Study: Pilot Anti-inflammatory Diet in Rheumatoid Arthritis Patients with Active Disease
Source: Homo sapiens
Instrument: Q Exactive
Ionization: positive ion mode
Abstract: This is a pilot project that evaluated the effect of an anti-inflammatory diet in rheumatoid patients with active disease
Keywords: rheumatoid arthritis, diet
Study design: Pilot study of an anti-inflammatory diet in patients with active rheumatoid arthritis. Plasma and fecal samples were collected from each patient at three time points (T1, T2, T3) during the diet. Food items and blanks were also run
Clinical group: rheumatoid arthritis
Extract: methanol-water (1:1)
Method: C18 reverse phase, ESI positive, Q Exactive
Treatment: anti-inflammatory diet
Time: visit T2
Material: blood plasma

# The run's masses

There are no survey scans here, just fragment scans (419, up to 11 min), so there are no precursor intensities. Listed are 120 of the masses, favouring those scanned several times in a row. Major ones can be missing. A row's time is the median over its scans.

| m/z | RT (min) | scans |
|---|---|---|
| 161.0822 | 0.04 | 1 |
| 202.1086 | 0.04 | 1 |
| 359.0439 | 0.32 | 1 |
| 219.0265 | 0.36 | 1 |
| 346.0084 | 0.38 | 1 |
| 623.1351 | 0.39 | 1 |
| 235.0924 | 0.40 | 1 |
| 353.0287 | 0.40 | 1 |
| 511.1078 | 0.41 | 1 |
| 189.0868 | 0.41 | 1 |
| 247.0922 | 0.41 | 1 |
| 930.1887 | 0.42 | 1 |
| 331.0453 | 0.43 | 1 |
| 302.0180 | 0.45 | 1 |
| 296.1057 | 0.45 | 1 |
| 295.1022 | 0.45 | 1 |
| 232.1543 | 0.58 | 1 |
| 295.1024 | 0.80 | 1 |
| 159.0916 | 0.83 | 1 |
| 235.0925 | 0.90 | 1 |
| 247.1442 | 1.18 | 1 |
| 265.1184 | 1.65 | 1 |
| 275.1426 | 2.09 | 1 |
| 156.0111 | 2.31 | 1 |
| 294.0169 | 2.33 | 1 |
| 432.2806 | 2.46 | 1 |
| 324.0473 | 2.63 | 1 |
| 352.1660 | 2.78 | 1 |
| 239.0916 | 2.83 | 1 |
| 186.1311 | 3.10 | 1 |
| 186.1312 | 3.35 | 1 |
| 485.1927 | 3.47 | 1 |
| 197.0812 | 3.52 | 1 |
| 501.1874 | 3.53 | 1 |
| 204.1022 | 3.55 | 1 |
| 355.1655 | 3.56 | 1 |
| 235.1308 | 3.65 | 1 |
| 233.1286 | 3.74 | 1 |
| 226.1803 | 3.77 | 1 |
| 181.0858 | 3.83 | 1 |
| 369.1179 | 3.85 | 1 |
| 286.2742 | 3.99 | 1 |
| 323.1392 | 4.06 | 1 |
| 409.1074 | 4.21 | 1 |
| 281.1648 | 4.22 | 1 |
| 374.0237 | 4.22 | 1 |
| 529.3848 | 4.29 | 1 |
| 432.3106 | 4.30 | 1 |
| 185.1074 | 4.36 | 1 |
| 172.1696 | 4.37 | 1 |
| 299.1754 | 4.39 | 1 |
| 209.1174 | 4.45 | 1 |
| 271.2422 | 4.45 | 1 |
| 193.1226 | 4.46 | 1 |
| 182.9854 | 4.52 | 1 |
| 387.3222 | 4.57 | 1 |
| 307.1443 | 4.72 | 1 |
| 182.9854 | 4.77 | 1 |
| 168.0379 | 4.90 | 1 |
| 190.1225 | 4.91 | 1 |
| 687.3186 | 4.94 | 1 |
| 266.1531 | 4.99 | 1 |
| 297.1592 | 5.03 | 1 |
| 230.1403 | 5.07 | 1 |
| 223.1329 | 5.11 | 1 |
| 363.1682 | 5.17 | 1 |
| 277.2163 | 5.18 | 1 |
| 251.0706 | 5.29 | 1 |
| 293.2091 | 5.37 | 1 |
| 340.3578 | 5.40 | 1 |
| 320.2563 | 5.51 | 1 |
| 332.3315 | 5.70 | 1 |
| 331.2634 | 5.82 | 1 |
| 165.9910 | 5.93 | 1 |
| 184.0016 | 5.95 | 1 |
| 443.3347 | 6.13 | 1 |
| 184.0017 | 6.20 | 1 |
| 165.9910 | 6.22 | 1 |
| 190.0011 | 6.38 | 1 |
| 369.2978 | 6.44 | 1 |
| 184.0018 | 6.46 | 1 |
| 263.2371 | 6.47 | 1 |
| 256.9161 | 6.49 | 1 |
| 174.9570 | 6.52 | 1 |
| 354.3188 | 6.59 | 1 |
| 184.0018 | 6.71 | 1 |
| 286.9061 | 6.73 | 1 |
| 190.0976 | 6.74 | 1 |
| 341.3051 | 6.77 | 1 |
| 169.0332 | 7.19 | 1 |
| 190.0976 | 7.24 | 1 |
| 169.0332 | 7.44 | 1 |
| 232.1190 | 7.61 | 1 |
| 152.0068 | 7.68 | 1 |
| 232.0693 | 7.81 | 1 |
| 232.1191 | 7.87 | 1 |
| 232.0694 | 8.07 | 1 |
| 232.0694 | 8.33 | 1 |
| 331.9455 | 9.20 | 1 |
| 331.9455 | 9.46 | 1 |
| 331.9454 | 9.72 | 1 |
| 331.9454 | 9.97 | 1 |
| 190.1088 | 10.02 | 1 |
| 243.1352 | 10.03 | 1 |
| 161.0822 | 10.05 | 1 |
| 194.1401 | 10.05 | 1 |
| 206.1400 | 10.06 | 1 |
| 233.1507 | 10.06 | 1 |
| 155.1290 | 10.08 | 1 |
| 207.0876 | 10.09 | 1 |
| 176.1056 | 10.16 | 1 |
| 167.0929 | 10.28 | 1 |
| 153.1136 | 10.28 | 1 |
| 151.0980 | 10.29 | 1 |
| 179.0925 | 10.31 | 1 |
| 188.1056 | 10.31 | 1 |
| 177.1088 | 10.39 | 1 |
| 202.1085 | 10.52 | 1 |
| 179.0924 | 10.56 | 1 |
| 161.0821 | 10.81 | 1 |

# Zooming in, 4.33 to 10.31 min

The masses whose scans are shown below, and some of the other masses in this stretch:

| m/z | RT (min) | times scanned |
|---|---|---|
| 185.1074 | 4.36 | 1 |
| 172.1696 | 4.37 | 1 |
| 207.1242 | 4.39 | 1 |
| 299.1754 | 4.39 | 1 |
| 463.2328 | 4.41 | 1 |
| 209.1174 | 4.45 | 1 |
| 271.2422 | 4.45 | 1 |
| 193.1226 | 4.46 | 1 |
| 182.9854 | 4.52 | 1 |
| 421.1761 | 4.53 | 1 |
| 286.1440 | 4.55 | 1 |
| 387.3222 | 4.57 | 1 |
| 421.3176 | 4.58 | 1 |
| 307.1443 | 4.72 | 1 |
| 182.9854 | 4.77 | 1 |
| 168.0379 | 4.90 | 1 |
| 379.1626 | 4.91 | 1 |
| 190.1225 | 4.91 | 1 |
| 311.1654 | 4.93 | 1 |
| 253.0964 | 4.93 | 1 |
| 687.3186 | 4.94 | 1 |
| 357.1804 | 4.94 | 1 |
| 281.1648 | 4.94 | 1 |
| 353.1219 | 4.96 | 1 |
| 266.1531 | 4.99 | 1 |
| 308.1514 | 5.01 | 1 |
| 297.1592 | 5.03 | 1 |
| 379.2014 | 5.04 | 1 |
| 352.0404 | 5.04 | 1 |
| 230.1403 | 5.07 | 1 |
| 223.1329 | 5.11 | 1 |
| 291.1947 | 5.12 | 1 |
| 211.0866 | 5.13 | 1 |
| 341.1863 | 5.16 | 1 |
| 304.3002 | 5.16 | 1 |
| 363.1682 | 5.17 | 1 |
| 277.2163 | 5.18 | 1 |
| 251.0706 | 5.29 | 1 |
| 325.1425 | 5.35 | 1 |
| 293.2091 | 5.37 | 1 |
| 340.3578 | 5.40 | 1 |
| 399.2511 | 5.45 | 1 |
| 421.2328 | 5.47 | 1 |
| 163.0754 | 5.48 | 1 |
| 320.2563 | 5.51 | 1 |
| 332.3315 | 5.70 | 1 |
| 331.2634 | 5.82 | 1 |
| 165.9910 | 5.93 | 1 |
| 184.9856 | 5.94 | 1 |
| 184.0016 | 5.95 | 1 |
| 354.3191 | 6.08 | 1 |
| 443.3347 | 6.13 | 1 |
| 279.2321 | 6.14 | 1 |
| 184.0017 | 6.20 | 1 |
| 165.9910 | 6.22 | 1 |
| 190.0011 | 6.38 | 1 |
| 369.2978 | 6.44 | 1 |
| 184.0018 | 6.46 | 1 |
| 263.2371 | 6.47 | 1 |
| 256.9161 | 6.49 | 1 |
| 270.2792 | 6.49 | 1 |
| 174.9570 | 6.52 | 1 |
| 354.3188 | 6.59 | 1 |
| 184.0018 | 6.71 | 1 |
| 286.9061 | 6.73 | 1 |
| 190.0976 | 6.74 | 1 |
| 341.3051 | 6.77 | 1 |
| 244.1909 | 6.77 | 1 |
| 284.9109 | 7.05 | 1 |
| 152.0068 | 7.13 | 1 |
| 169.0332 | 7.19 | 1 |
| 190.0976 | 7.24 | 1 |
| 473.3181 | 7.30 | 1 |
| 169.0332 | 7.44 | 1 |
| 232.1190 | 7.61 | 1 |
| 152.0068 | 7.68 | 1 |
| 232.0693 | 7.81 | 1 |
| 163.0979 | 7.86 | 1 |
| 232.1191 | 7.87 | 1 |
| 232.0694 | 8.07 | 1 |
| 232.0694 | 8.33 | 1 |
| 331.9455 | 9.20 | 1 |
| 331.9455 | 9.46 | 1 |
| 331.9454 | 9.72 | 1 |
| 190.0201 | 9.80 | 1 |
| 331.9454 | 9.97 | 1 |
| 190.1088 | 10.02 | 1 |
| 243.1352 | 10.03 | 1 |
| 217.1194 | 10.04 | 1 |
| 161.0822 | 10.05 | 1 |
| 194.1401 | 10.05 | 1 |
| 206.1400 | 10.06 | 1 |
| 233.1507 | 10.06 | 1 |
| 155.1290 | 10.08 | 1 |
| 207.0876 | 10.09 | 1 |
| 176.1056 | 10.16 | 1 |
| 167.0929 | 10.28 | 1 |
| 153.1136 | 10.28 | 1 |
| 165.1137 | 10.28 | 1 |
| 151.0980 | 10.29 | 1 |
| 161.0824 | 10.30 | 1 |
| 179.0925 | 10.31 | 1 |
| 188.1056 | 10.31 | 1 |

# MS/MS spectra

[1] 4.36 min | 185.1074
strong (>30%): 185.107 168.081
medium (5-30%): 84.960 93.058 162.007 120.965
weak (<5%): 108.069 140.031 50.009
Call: [M+H]+ of C12H12N2; best candidate, uncertain: N-Phenyl-1,4-benzenediamine, Nc1ccc(Nc2ccccc2)cc1. (p = 0.60). Likely class: Benzene and substituted derivatives.
Fragment ions: 93.058 = C6H7N+•; 168.081 = C12H10N+ (NH3 lost); 185.107 = C12H13N2+ precursor
Structure candidates for C12H12N2 [M+H]+, most likely first: N-Phenyl-1,4-benzenediamine, Nc1ccc(Nc2ccccc2)cc1 60%; 1-(4-methylidene-1H-quinolin-3-yl)ethenamine, C=C(N)C1=CNc2ccccc2C1=C 3%; none of these 37%

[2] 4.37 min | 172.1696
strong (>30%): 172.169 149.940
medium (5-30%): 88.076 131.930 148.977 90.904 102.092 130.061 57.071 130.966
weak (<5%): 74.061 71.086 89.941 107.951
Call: Composition C10H22NO+; not identified further. This scan alone may not settle the call.

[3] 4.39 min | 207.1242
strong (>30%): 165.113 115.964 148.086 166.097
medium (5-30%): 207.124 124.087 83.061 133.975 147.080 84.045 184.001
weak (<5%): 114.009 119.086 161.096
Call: Composition C10H15N4O+; not identified further. (p = 0.95).
Fragment ions: 83.061 = C4H7N2+; 84.045 = C4H6NO+; 124.087 = C6H10N3+ (C4H5NO lost); 148.086 = C8H10N3+ (C2H5NO lost); 165.113 = C8H13N4+ (C2H2O lost); 166.097 = C8H12N3O+ (C2H3N lost); 207.124 = C10H15N4O+ precursor

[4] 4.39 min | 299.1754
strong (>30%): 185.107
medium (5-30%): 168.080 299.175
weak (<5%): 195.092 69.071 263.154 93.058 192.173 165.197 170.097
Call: Composition C18H23N2O2+; not identified further. (p = 0.96). Likely class: Benzene and substituted derivatives.
Fragment ions: 69.071 = C5H9+; 168.080 = C12H10N+; 185.107 = C12H13N2+; 195.092 = C13H11N2+; 299.175 = C18H23N2O2+ precursor

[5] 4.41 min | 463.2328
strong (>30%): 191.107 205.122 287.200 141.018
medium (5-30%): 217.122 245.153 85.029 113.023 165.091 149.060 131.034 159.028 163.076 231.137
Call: Composition C25H35O8+; not identified further. (p = 0.98).
Fragment ions: 85.029 = C4H5O2+; 113.023 = C5H5O3+; 131.034 = C5H7O4+; 141.018 = C6H5O4+; 149.060 = C9H9O2+; 159.028 = C6H7O5+; 163.076 = C10H11O2+; 165.091 = C10H13O2+; 191.107 = C12H15O2+; 205.122 = C13H17O2+; 217.122 = C14H17O2+; 245.153 = C16H21O2+; 287.200 = C19H27O2+

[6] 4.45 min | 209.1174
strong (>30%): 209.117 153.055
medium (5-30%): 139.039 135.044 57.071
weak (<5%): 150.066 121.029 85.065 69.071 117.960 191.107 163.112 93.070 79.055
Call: Composition C12H17O3+; not identified further. (p = 1.00).
Fragment ions: 57.071 = C4H9+; 121.029 = C7H5O2+ (C5H12O lost); 135.044 = C8H7O2+ (C4H10O lost); 139.039 = C7H7O3+ (C5H10 lost); 153.055 = C8H9O3+ (C4H8 lost); 209.117 = C12H17O3+ precursor

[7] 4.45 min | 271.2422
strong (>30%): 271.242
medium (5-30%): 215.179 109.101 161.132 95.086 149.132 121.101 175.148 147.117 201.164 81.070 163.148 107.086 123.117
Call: Composition C20H31+; not identified further. (p = 1.00).
Fragment ions: 81.070 = C6H9+; 95.086 = C7H11+; 107.086 = C8H11+; 109.101 = C8H13+; 121.101 = C9H13+; 123.117 = C9H15+; 147.117 = C11H15+; 149.132 = C11H17+; 161.132 = C12H17+; 163.148 = C12H19+; 175.148 = C13H19+ (C7H12 lost); 201.164 = C15H21+ (C5H10 lost); 215.179 = C16H23+ (C4H8 lost); 271.242 = C20H31+ precursor

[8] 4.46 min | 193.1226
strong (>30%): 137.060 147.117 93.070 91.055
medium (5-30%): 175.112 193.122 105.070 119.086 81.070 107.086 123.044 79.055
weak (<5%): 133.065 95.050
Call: Composition C12H17O2+; not identified further. (p = 0.99).
Fragment ions: 79.055 = C6H7+; 81.070 = C6H9+; 91.055 = C7H7+; 93.070 = C7H9+; 95.050 = C6H7O+ (C6H10O lost); 105.070 = C8H9+ (C4H8O2 lost); 107.086 = C8H11+ (C4H6O2 lost); 119.086 = C9H11+ (C3H6O2 lost); 123.044 = C7H7O2+ (C5H10 lost); 133.065 = C9H9O+ (C3H8O lost); 137.060 = C8H9O2+ (C4H8 lost); 147.117 = C11H15+ (CH2O2 lost); 175.112 = C12H15O+ (H2O lost); 193.122 = C12H17O2+ precursor

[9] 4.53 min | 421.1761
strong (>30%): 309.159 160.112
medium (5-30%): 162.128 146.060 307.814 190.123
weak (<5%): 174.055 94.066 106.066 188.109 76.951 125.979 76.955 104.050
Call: Best ion formula, uncertain: C24H25N2O5+. (p = 0.66).
Fragment ions: 146.060 = C9H8NO+; 160.112 = C11H14N+; 162.128 = C11H16N+; 190.123 = C12H16NO+; 309.159 = C19H21N2O2+

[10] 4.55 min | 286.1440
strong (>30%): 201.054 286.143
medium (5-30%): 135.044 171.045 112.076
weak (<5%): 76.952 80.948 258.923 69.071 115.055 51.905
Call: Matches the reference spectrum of Piperine. Formula C17H19NO3, ion [M+H]+, structure O=C(C=CC=Cc1ccc2c(c1)OCO2)N1CCCCC1. Class: Alkaloids and derivatives.
Fragment ions: 112.076 = C6H10NO+ (*C(=O)N1CCCCC1); 115.055 = C9H7+; 135.044 = C8H7O2+; 171.045 = C11H7O2+; 201.054 = C12H9O3+ (*C(=O)C=CC=Cc1ccc2c(c1)OCO2); 286.143 = C17H20NO3+ precursor

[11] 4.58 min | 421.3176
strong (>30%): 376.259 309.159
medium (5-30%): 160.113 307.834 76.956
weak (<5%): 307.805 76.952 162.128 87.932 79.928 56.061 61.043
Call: Neutral losses: C2H7N to 376.259. Fragments with one fitting formula: 160.113 C11H14N+.

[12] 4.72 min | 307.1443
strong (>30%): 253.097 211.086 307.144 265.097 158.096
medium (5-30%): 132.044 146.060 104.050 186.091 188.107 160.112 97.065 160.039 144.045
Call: C19H19N2O2+; most likely C19H18N2O2 as [M+H]+. No structure assigned. (p = 0.97).
Fragment ions: 97.065 = C6H9O+; 104.050 = C7H6N+; 132.044 = C8H6NO+; 144.045 = C9H6NO+; 146.060 = C9H8NO+; 158.096 = C11H12N+; 160.039 = C9H6NO2+; 160.112 = C11H14N+; 186.091 = C12H12NO+; 188.107 = C12H14NO+; 211.086 = C13H11N2O+ (C6H8O lost); 253.097 = C15H13N2O2+ (C4H6 lost); 265.097 = C16H13N2O2+ (C3H6 lost); 307.144 = C19H19N2O2+ precursor
Structure candidates for C19H18N2O2 [M+H]+, most likely first: 4-[(E)-but-2-enyl]-1,2-diphenylpyrazolidine-3,5-dione, CC=CCC1C(=O)N(c2ccccc2)N(c2ccccc2)C1=O 25%; none of these 75%

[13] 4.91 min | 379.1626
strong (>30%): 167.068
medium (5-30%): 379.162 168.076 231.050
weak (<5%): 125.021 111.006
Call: Ranked ion formulas (unconfirmed): C20H24N2NaO4+ 0.11.

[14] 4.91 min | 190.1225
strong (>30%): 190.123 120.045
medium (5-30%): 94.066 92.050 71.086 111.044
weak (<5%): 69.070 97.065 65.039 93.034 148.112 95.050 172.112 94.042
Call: Composition C12H16NO+; not identified further. (p = 0.99). Likely class: Benzene and substituted derivatives.
Fragment ions: 65.039 = C5H5+; 69.070 = C5H9+; 71.086 = C5H11+; 92.050 = C6H6N+ (C6H10O lost); 94.066 = C6H8N+ (C6H8O lost); 97.065 = C6H9O+ (C6H7N lost); 120.045 = C7H6NO+ (C5H10 lost); 190.123 = C12H16NO+ precursor

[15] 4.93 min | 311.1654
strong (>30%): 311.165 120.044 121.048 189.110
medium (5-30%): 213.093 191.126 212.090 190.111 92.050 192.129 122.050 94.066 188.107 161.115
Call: Fragments with one fitting formula: 94.066 C6H8N+, 92.050 C6H6N+.

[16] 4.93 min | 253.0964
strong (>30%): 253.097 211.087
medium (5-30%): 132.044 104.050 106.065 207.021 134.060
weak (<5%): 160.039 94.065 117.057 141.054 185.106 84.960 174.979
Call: Ranked ion formulas (unconfirmed): C15H13N2O2+ 0.46. Neutral losses: C2H2O to 211.087. Fragments with one fitting formula: 106.065 C7H8N+, 104.050 C7H6N+, 94.065 C6H8N+.

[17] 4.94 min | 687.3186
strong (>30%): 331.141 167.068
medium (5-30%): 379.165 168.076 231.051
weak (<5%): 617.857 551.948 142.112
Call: Best ion formula, uncertain: C41H43N4O6+. (p = 0.72).
Fragment ions: 168.076 = C7H10N3O2+; 231.051 = C10H7N4O3+; 331.141 = C16H19N4O4+; 379.165 = C22H23N2O4+

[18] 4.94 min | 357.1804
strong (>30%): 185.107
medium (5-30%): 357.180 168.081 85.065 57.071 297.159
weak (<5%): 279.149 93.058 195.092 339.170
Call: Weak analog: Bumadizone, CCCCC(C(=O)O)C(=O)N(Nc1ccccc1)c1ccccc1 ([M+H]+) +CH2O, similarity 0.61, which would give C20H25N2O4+. Ranked ion formulas (unconfirmed): C20H25N2O4+ 0.90. The first would be C20H24N2O4 as [M+H]+. Assuming C20H25N2O4+: peaks explained: 297.159 C18H21N2O2+, 279.149 C18H19N2O+, 185.107 C12H13N2+, 168.081 C12H10N+, 85.065 C5H9O+, 57.071 C4H9+.

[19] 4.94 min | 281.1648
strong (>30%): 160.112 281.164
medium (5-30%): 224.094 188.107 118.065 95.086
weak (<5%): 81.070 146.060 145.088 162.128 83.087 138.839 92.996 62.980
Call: Composition C18H21N2O+; not identified further. (p = 0.96).
Fragment ions: 81.070 = C6H9+; 95.086 = C7H11+; 118.065 = C8H8N+; 160.112 = C11H14N+; 188.107 = C12H14NO+ (C6H7N lost); 224.094 = C14H12N2O+•; 281.164 = C18H21N2O+ precursor

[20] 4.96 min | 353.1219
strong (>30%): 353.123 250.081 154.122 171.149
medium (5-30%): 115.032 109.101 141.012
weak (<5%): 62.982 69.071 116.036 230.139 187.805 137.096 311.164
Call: Fragments with one fitting formula: 109.101 C8H13+.

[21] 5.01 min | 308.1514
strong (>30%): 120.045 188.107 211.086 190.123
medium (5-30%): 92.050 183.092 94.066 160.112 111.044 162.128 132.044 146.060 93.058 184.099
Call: Fragments with one fitting formula: 162.128 C11H16N+, 160.112 C11H14N+, 111.044 C6H7O2+, 94.066 C6H8N+, 92.050 C6H6N+.

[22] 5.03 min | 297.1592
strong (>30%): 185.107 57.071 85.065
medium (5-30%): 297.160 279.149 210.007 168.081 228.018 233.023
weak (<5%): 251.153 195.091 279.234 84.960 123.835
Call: Best ion formula, uncertain: C18H21N2O2+. (p = 0.57).
Fragment ions: 57.071 = C4H9+; 85.065 = C5H9O+; 168.081 = C12H10N+; 185.107 = C12H13N2+; 279.149 = C18H19N2O+ (H2O lost); 297.160 = C18H21N2O2+ precursor

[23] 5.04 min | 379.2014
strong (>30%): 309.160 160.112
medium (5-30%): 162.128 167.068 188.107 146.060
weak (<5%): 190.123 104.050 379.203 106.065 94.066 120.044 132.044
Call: Best ion formula, uncertain: C23H27N2O3+. (p = 0.70).
Fragment ions: 146.060 = C9H8NO+; 160.112 = C11H14N+; 162.128 = C11H16N+; 188.107 = C12H14NO+; 190.123 = C12H16NO+; 309.160 = C19H21N2O2+ (C4H6O lost); 379.203 = C23H27N2O3+ precursor

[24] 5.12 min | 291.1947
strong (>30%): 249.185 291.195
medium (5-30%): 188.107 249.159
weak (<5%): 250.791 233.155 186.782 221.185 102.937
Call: Ranked ion formulas (unconfirmed): C18H27O3+ 0.21. Neutral losses: C2H2O to 249.185.

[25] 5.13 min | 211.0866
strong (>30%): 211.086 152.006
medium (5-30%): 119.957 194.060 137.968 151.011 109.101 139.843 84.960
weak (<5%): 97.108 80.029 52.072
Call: Neutral losses: NH3 to 194.060. Fragments with one fitting formula: 109.101 C8H13+.

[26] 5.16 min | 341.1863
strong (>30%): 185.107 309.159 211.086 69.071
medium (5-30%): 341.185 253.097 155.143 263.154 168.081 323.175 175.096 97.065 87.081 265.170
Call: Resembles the [M+H]+ spectrum of Bumadizone (CCCCC(C(=O)O)C(=O)N(Nc1ccccc1)c1ccccc1, m/z 327.1703); the precursor differs by +CH2. So [M+H]+ of C20H24N2O3. Reads as one more CH2 (methylated form or homolog). The link is tentative.
Fragment ions: 69.071 = C5H9+; 87.081 = C5H11O+; 97.065 = C6H9O+; 168.081 = C12H10N+; 185.107 = C12H13N2+; 211.086 = C13H11N2O+; 253.097 = C15H13N2O2+ (C5H12O lost); 263.154 = C18H19N2+ (C2H6O3 lost); 265.170 = C18H21N2+ (C2H4O3 lost); 309.159 = C19H21N2O2+ (CH4O lost); 323.175 = C20H23N2O2+ (H2O lost); 341.185 = C20H25N2O3+ precursor

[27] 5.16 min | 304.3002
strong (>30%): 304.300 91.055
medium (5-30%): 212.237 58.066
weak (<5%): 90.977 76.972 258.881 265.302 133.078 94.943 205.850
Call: [M]+ of C21H38N: Benzododecinium, CCCCCCCCCCCC[N+](C)(C)Cc1ccccc1, or an isomer much like it. (p = 0.96). Likely class: Benzene and substituted derivatives.
Fragment ions: 58.066 = C3H8N+; 91.055 = C7H7+; 212.237 = C14H30N+ (C7H8 lost); 304.300 = C21H38N+ precursor

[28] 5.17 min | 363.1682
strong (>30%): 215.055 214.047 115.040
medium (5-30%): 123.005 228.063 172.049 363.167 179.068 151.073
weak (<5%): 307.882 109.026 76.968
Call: Elutes with scan 26, and together they fit one molecule, C20H24N2O3, as [M+H]+ there and [M+Na]+ here. So this ion is probably C20H24N2NaO3+.
Fragment ions: 115.040 = C5H7O3+; 123.005 = C4H4NaO3+; 151.073 = C7H12NaO2+; 172.049 = C9H9NaO2+•; 179.068 = C8H12NaO3+; 214.047 = C10H9NNaO3+; 215.055 = C10H10NNaO3+•; 228.063 = C11H11NNaO3+; 363.167 = C20H24N2NaO3+ precursor
Structure candidates for C20H24N2O3 [M+Na]+, most likely first: CCCCC(C(=O)OC)C(=O)N(Nc1ccccc1)c1ccccc1 (in silico) 7%; 2-[anilino(phenyl)carbamoyl]-2-methylhexanoic acid, CCCCC(C)(C(=O)O)C(=O)N(Nc1ccccc1)c1ccccc1 4%; none of these 89%

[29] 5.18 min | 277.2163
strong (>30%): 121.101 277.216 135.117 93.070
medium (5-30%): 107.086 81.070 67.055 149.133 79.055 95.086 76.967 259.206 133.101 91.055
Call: Composition C18H29O2+; not identified further. (p = 1.00). Likely class: Fatty Acyls.
Fragment ions: 67.055 = C5H7+; 79.055 = C6H7+; 81.070 = C6H9+; 91.055 = C7H7+; 93.070 = C7H9+; 95.086 = C7H11+; 107.086 = C8H11+; 121.101 = C9H13+; 133.101 = C10H13+; 135.117 = C10H15+; 149.133 = C11H17+; 259.206 = C18H27O+ (H2O lost); 277.216 = C18H29O2+ precursor

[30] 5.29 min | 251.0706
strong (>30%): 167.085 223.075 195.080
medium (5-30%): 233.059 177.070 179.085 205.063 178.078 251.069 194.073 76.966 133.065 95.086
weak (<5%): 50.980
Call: Composition C16H11O3+; not identified further. (p = 1.00).
Fragment ions: 167.085 = C13H11+ (C3O3 lost); 177.070 = C14H9+ (C2H2O3 lost); 178.078 = C14H10+•; 179.085 = C14H11+ (C2O3 lost); 195.080 = C14H11O+ (C2O2 lost); 223.075 = C15H11O2+ (CO lost); 233.059 = C16H9O2+ (H2O lost); 251.069 = C16H11O3+ precursor

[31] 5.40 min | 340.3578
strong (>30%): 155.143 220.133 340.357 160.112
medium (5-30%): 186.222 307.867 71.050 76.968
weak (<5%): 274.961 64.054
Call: C22H46NO+; most likely C22H46NO as [M]+. No structure assigned. (p = 0.71).
Fragment ions: 71.050 = C4H7O+; 155.143 = C10H19O+; 186.222 = C12H28N+; 340.357 = C22H46NO+ precursor
Structure candidates for C22H46NO [M]+, most likely first: CCCCCCCCCC[N+](C)(C)CCCC(=O)CCCCCC (in silico) 10%; none of these 90%

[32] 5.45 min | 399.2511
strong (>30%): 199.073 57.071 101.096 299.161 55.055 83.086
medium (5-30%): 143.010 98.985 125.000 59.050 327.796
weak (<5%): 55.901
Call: [M+H]+ of C18H39O7P: Tri(butoxyethyl)phosphate, CCCCOCCOP(=O)(OCCOCCCC)OCCOCCCC. (p = 0.97). Likely class: Organic phosphoric acids and derivatives.
Fragment ions: 55.055 = C4H7+; 57.071 = C4H9+ (*CCCC); 59.050 = C3H7O+; 83.086 = C6H11+; 98.985 = H4O4P+; 101.096 = C6H13O+ (*CCOCCCC); 125.000 = C2H6O4P+; 143.010 = C2H8O5P+; 199.073 = C6H16O5P+; 299.161 = C12H28O6P+ (*OP(=O)(OCCOCCCC)OCCOCCCC)
Structure candidates for C18H39O7P [M+H]+, most likely first: Tri(butoxyethyl)phosphate, CCCCOCCOP(=O)(OCCOCCCC)OCCOCCCC 97%; none of these 3%

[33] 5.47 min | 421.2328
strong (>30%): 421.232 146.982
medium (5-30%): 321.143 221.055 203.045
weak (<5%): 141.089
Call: Elutes with scan 32, and together they fit one molecule, C18H39O7P, as [M+H]+ there and [M+Na]+ here. That would make the ion C18H39NaO7P+.
Fragment ions: 141.089 = C6H14NaO2+; 146.982 = C2H5NaO4P+; 203.045 = C6H13NaO4P+; 221.055 = C6H15NaO5P+; 321.143 = C12H27NaO6P+; 421.232 = C18H39NaO7P+ precursor
Structure candidates for C18H39O7P [M+Na]+, most likely first: Tri(butoxyethyl)phosphate, CCCCOCCOP(=O)(OCCOCCCC)OCCOCCCC 17%; none of these 83%

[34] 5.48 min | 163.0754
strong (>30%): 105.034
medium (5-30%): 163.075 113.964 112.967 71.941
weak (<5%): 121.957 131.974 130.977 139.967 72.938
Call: Composition C10H11O2+; not identified further. (p = 0.99).
Fragment ions: 105.034 = C7H5O+ (C3H6O lost); 163.075 = C10H11O2+ precursor

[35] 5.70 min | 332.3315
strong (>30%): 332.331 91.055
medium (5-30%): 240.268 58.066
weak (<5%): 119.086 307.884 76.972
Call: Composition C23H42N+; not identified further. (p = 1.00). Likely class: Benzene and substituted derivatives.
Fragment ions: 58.066 = C3H8N+; 91.055 = C7H7+; 119.086 = C9H11+; 240.268 = C16H34N+ (C7H8 lost); 332.331 = C23H42N+ precursor

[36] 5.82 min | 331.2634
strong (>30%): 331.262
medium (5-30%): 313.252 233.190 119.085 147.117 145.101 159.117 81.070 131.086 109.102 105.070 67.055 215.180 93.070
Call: Composition C22H35O2+; not identified further. (p = 1.00).
Fragment ions: 67.055 = C5H7+; 81.070 = C6H9+; 93.070 = C7H9+; 105.070 = C8H9+; 109.102 = C8H13+; 119.085 = C9H11+; 131.086 = C10H11+; 145.101 = C11H13+; 147.117 = C11H15+; 159.117 = C12H15+; 215.180 = C16H23+; 233.190 = C16H25O+ (C6H10O lost); 313.252 = C22H33O+ (H2O lost); 331.262 = C22H35O2+ precursor

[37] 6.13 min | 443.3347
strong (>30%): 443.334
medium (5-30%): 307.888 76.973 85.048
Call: Composition C23H48NaO6+; not identified further. This ion alone may not settle the call.

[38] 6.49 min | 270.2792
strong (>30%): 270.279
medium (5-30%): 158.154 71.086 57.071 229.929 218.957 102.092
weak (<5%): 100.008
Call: C17H36NO+; most likely C17H35NO as [M+H]+. No structure assigned. (p = 0.93).
Fragment ions: 57.071 = C4H9+; 71.086 = C5H11+; 102.092 = C5H12NO+; 158.154 = C9H20NO+; 270.279 = C17H36NO+ precursor
Structure candidates for C17H35NO [M+H]+, most likely first: N,N-bis(2-ethylhexyl)formamide, CCCCC(CC)CN(C=O)CC(CC)CCCC 28%; N,N-dioctylformamide, CCCCCCCCN(C=O)CCCCCCCC 6%; N-octylnonanamide, CCCCCCCCNC(=O)CCCCCCCC 4%; none of these 62%

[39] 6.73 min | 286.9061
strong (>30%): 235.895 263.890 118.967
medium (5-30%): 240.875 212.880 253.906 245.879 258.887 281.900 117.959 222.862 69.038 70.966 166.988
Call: Reads as inorganic or metal-containing ion. (p = 0.80)

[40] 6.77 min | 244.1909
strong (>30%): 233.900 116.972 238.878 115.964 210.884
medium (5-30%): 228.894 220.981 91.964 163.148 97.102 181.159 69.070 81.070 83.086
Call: Best ion formula, uncertain: C13H26NO3+. Much of the strong signal is not assigned to this ion.

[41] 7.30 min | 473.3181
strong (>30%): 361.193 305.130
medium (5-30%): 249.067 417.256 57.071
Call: C29H46O3P+; most likely C29H45O3P as [M+H]+. No structure assigned. (p = 0.92). Likely class: Benzene and substituted derivatives.
Fragment ions: 57.071 = C4H9+; 249.067 = C13H14O3P+; 305.130 = C17H22O3P+; 361.193 = C21H30O3P+; 417.256 = C25H38O3P+ (C4H8 lost)
Structure candidates for C29H45O3P [M+H]+, most likely first: CC(C)(C)c1ccc(OP(C)(=O)Oc2ccc(C(C)(C)C)cc2C(C)(C)C)c(C(C)(C)C)c1 25%; bis(2,4-ditert-butylphenyl) methyl phosphite, COP(Oc1ccc(C(C)(C)C)cc1C(C)(C)C)Oc1ccc(C(C)(C)C)cc1C(C)(C)C 14%; Cc1cc(C(C)(C)C)c(OP(O)Oc2ccc(C(C)(C)C)cc2C(C)(C)C)c(C(C)(C)C)c1 11%; none of these 50%

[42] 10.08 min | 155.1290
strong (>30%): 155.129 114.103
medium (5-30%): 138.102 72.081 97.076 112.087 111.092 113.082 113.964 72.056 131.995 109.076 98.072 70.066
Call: Composition C7H15N4+; not identified further. (p = 1.00).
Fragment ions: 70.066 = C4H8N+ (C3H7N3 lost); 72.081 = C4H10N+ (C3H5N3 lost); 97.076 = C5H9N2+ (C2H6N2 lost); 98.072 = C4H8N3+ (C3H7N lost); 109.076 = C6H9N2+ (CH6N2 lost); 111.092 = C6H11N2+ (CH4N2 lost); 112.087 = C5H10N3+ (C2H5N lost); 113.082 = C4H9N4+ (C3H6 lost); 114.103 = C5H12N3+ (C2H3N lost); 138.102 = C7H12N3+ (NH3 lost); 155.129 = C7H15N4+ precursor

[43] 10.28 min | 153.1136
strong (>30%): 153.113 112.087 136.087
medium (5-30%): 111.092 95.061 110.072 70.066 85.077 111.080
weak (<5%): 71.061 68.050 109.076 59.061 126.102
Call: Composition C7H13N4+; not identified further. (p = 1.00).
Fragment ions: 59.061 = C2H7N2+ (C5H6N2 lost); 68.050 = C4H6N+ (C3H7N3 lost); 70.066 = C4H8N+ (C3H5N3 lost); 71.061 = C3H7N2+ (C4H6N2 lost); 85.077 = C4H9N2+ (C3H4N2 lost); 95.061 = C5H7N2+ (C2H6N2 lost); 109.076 = C6H9N2+ (CH4N2 lost); 110.072 = C5H8N3+ (C2H5N lost); 111.092 = C6H11N2+ (CH2N2 lost); 112.087 = C5H10N3+ (C2H3N lost); 126.102 = C6H12N3+ (HCN lost); 136.087 = C7H10N3+ (NH3 lost); 153.113 = C7H13N4+ precursor

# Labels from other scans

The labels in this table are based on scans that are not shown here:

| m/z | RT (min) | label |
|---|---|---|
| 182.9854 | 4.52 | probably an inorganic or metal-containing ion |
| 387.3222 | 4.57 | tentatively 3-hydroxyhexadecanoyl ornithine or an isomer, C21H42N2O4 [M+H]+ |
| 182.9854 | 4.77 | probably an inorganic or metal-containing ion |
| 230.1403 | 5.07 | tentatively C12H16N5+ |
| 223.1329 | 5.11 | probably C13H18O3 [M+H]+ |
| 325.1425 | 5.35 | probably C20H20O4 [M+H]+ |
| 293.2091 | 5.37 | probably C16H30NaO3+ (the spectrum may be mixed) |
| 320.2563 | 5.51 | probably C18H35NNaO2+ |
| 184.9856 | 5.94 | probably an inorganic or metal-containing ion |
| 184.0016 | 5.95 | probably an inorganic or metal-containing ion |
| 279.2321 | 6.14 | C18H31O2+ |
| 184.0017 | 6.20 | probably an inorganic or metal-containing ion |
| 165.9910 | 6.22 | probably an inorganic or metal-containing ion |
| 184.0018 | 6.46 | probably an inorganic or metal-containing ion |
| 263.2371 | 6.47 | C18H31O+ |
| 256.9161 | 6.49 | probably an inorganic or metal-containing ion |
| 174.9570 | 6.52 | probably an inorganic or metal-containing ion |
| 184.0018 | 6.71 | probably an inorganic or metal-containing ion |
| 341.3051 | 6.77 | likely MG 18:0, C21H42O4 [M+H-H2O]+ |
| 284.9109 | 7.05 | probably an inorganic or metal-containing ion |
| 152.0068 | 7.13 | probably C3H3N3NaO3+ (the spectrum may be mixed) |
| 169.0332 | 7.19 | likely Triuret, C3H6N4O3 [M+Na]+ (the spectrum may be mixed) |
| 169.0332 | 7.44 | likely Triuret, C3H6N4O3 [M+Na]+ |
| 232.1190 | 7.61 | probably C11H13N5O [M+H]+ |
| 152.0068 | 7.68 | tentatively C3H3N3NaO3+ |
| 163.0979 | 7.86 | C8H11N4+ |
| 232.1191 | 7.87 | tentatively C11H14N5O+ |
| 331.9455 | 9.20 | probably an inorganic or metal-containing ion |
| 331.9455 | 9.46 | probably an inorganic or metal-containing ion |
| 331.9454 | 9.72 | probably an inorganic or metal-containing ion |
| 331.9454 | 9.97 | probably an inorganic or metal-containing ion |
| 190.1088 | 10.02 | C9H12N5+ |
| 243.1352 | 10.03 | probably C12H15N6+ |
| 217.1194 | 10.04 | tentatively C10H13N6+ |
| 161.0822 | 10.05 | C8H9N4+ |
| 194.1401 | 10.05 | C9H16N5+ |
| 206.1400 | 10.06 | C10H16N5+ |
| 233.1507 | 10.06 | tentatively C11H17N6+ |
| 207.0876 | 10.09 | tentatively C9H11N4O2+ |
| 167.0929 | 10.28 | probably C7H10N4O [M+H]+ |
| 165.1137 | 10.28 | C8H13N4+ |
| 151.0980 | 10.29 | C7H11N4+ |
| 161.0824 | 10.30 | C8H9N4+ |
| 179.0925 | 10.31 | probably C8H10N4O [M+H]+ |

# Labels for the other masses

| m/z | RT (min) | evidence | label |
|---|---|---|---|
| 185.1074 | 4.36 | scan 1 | tentatively N-Phenyl-1,4-benzenediamine, C12H12N2 [M+H]+, usually a lab contaminant |
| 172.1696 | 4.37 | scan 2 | probably C10H22NO+ |
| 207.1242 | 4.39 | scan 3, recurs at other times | C10H15N4O+ (perhaps background, or a peak's tail) |
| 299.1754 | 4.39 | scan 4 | C18H23N2O2+ |
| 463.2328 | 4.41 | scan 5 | C25H35O8+ |
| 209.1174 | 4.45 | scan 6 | C12H17O3+ |
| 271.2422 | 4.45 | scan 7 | C20H31+ |
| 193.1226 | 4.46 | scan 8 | C12H17O2+ |
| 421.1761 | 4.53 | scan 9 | tentatively C24H25N2O5+ |
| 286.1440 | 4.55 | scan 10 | putatively Piperine, C17H19NO3 [M+H]+ |
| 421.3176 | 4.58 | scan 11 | unknown |
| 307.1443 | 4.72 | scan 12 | probably C19H18N2O2 [M+H]+ |
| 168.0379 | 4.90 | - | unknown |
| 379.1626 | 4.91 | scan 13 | unknown |
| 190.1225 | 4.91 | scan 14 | C12H16NO+ |
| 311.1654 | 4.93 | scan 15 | unknown |
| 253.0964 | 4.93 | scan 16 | unknown |
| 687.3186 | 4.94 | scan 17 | tentatively C41H43N4O6+ |
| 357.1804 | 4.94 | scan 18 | unknown |
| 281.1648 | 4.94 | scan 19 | C18H21N2O+ |
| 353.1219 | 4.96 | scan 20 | unknown |
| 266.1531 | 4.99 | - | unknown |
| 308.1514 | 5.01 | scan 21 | unknown |
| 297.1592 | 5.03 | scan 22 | tentatively C18H21N2O2+ |
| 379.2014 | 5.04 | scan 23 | tentatively C23H27N2O3+ |
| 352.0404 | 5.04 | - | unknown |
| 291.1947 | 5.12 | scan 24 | unknown |
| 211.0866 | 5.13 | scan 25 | unknown |
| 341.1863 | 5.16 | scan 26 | probably C20H24N2O3 [M+H]+ |
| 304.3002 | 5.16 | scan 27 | Benzododecinium or an isomer, C21H38N [M]+, usually a lab contaminant |
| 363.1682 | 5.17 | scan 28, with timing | probably [M+Na]+ of the molecule that gives 341.1863 (C20H24N2O3) |
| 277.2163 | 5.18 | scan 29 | C18H29O2+ |
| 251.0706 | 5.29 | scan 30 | C16H11O3+ |
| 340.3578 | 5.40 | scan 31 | probably C22H46NO [M]+ |
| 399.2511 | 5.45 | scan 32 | Tri(butoxyethyl)phosphate, C18H39O7P [M+H]+, usually a lab contaminant |
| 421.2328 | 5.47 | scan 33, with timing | probably [M+Na]+ of the molecule that gives 399.2511 (Tri(butoxyethyl)phosphate), usually a lab contaminant |
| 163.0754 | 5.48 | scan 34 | C10H11O2+ |
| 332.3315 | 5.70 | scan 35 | C23H42N+ |
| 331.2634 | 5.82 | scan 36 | C22H35O2+ |
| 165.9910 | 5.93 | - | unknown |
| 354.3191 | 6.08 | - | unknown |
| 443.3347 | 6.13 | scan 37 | probably C23H48NaO6+ |
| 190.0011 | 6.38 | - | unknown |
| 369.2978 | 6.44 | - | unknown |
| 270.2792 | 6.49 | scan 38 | probably C17H35NO [M+H]+ |
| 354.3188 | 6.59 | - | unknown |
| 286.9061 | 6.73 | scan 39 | probably an inorganic or metal-containing ion |
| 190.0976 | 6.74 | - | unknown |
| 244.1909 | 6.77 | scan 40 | tentatively C13H26NO3+ (the spectrum may be mixed) |
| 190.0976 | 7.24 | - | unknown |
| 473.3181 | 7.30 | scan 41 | probably C29H45O3P [M+H]+ |
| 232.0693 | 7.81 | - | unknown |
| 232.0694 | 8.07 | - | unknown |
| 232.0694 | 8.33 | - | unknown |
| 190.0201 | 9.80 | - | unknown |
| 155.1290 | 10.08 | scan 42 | C7H15N4+ |
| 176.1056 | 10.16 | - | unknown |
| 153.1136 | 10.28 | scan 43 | C7H13N4+ |
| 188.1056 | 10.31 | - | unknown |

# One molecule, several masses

- At 5.16 min, 2 masses probably come from one molecule, C20H24N2O3: 341.1863 [M+H]+ and 363.1682 [M+Na]+.
- At 5.45 min, 2 masses probably come from one molecule, Tri(butoxyethyl)phosphate (C18H39O7P), usually a lab contaminant: 399.2511 [M+H]+ and 421.2328 [M+Na]+.